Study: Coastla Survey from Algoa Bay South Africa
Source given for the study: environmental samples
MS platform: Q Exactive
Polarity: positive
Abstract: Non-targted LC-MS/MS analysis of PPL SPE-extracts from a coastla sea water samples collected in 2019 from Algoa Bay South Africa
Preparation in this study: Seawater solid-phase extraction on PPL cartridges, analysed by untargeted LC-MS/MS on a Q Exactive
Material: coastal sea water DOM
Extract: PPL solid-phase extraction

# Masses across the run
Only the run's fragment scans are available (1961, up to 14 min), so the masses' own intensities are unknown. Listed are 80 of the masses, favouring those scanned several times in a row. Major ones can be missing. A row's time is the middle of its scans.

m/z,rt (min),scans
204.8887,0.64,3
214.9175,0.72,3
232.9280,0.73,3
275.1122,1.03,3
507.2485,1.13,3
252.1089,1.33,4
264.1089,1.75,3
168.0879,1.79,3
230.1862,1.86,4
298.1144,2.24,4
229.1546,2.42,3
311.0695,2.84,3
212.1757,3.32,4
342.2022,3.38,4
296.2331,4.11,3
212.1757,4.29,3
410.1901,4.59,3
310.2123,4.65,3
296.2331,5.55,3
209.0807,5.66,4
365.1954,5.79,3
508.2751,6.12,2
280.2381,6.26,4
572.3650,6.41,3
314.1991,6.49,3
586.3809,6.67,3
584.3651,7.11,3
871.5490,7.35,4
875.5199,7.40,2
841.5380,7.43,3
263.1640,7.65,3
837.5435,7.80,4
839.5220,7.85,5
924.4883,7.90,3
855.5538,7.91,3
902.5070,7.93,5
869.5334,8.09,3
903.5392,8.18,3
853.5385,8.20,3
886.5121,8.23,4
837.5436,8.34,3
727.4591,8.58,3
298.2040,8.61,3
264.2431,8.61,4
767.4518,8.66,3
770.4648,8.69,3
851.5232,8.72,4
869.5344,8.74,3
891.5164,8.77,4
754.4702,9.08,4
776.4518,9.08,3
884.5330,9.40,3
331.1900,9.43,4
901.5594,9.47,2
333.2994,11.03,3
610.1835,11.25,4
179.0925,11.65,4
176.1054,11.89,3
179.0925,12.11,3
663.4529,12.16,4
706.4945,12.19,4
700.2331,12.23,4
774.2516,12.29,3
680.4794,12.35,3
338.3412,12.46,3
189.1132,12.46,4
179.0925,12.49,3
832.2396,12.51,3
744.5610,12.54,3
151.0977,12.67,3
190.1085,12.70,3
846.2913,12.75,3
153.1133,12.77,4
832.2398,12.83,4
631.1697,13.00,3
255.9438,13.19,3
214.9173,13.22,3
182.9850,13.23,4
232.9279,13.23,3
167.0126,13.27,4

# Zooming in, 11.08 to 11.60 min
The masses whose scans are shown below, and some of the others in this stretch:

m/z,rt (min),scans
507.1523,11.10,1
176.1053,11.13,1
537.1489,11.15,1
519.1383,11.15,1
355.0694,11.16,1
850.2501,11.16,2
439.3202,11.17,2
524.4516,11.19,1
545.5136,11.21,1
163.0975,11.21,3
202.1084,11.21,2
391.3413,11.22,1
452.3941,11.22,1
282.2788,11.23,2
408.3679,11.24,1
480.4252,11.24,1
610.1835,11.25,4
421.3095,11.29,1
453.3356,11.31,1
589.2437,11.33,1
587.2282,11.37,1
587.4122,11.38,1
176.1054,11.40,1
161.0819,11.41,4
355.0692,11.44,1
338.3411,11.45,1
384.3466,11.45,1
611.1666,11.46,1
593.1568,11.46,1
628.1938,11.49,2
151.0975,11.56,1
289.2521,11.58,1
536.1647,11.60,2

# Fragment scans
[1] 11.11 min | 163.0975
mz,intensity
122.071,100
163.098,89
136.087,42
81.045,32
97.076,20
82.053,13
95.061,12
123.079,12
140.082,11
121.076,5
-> Composition C8H11N4+; not identified further.

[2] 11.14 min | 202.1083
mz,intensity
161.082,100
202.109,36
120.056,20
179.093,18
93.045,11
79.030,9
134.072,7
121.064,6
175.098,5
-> Composition C10H12N5+; not identified further.

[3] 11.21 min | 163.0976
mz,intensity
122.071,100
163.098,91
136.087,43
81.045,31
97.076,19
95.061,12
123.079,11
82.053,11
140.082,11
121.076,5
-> Composition C8H11N4+; not identified further.

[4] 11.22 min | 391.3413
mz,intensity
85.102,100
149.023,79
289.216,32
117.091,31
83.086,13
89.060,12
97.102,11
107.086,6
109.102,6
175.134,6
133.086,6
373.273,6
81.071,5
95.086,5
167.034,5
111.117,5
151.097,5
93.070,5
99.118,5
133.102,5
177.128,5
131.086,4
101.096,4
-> Ion C22H47O5+, likely [M+H]+ of C22H46O5; structure open.
Ranked candidates for C22H46O5 [M+H]+:
  8% 2-[2-[2-(2-tetradecoxyethoxy)ethoxy]ethoxy]ethanol, CCCCCCCCCCCCCCOCCOCCOCCOCCO
  4% CCCCCCCCCCOCC(C)OCC(C)OCC(C)OCC(C)O
  88% other

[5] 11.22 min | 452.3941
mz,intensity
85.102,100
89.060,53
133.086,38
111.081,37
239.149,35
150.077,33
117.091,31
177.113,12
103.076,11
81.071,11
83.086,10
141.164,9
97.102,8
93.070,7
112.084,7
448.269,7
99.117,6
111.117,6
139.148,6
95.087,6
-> Composition C24H54NO6+; not identified further. Likely class: Organooxygen compounds.

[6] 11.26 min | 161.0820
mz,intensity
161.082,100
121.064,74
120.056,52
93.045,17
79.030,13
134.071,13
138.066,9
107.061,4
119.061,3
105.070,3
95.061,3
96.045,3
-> Composition C8H9N4+; not identified further.

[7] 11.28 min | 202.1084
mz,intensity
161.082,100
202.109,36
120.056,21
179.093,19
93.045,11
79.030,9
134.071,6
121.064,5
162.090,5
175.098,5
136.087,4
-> Composition C10H12N5+; not identified further.

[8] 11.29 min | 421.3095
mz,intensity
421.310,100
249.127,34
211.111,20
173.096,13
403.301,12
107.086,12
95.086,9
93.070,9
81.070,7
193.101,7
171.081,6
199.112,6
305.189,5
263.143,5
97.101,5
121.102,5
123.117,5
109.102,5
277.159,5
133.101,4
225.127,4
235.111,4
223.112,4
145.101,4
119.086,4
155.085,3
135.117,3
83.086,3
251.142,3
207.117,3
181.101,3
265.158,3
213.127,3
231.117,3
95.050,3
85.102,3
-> Precursor loses H2O to 403.301. Ion formula probably C29H41O2+.

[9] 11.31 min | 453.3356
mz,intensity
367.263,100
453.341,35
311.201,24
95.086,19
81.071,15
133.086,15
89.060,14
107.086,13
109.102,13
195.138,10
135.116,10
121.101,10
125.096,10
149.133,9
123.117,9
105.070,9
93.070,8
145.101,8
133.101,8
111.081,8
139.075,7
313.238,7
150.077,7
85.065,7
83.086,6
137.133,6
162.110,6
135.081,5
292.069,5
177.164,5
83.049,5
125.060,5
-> Composition C30H45O3+; not identified further.

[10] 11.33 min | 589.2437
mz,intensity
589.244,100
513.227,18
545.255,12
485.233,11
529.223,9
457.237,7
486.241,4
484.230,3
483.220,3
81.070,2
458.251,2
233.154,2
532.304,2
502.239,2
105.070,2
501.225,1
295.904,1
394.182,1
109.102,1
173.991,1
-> Precursor loses CO2 to 545.255, C2H4O2 to 529.223. By mass alone: 105.070 C8H9+, 81.070 C6H9+.

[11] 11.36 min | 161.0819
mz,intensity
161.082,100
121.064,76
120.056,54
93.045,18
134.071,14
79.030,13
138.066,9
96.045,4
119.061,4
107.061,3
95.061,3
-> Composition C8H9N4+; not identified further.

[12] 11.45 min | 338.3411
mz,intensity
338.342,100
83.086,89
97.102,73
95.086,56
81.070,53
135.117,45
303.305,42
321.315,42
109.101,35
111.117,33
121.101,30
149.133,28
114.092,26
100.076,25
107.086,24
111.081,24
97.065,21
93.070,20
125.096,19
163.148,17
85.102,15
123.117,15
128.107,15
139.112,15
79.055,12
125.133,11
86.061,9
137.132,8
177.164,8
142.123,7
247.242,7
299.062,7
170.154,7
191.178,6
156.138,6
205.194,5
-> Fragments: 303.305 C22H39+, 135.117 C10H15+, 97.102 C7H13+, 95.086 C7H11+, 83.086 C6H11+, 81.070 C6H9+. Composition C22H44NO+; not identified further. Likely class: Fatty Acyls.

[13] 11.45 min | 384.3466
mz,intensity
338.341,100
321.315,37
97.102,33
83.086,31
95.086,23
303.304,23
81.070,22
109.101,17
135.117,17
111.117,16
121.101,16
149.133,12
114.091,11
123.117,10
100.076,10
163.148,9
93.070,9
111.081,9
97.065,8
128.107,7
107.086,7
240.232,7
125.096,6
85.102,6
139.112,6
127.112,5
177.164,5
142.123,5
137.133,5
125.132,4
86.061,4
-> Ion C23H46NO3+, likely [M+H]+ of C23H45NO3; structure open.
Ranked candidates for C23H45NO3 [M+H]+:
  14% 23-amino-23-oxotricosanoic acid, NC(=O)CCCCCCCCCCCCCCCCCCCCCC(=O)O
  86% other

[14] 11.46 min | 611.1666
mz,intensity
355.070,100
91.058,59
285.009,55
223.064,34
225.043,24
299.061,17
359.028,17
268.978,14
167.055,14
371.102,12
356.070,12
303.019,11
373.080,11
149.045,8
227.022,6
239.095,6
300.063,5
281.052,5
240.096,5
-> Likely siloxane background ion.

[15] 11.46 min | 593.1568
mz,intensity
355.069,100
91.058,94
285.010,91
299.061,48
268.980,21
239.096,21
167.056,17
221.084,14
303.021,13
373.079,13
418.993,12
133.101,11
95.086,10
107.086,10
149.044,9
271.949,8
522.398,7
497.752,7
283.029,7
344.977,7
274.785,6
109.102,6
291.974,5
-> Likely siloxane background ion.

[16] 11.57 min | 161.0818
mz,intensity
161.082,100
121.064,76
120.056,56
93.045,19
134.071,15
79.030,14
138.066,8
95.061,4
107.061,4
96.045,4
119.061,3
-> Composition C8H9N4+; not identified further.

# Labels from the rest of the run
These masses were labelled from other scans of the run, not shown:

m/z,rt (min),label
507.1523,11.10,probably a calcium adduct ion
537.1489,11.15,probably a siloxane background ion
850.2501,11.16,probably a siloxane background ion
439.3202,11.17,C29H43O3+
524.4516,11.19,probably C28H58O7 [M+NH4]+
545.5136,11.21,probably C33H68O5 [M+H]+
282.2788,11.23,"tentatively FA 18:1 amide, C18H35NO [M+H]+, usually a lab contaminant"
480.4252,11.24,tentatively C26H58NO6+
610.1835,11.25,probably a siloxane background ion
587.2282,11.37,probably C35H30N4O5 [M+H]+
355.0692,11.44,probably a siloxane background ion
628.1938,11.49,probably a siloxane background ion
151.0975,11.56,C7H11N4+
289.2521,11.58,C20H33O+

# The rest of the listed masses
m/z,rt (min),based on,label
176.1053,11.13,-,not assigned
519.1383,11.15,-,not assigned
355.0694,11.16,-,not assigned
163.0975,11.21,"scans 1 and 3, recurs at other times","C8H11N4+ (perhaps background, or a peak's tail)"
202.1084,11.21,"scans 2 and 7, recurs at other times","C10H12N5+ (perhaps background, or a peak's tail)"
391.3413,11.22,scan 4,probably C22H46O5 [M+H]+
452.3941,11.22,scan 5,C24H54NO6+
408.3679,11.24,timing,probably [M+NH4]+ of the molecule that gives 391.3413 (C22H46O5)
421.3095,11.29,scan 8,tentatively C29H41O2+
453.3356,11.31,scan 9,C30H45O3+
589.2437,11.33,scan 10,not assigned
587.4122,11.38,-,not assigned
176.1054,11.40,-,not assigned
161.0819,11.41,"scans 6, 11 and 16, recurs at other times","C8H9N4+ (perhaps background, or a peak's tail)"
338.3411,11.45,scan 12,C22H44NO+
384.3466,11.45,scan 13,probably C23H45NO3 [M+H]+
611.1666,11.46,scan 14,probably a siloxane background ion
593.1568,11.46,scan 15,probably a siloxane background ion
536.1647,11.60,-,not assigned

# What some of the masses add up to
- At 11.22 min, 2 masses probably come from one molecule, C22H46O5: 391.3413 [M+H]+ and 408.3679 [M+NH4]+.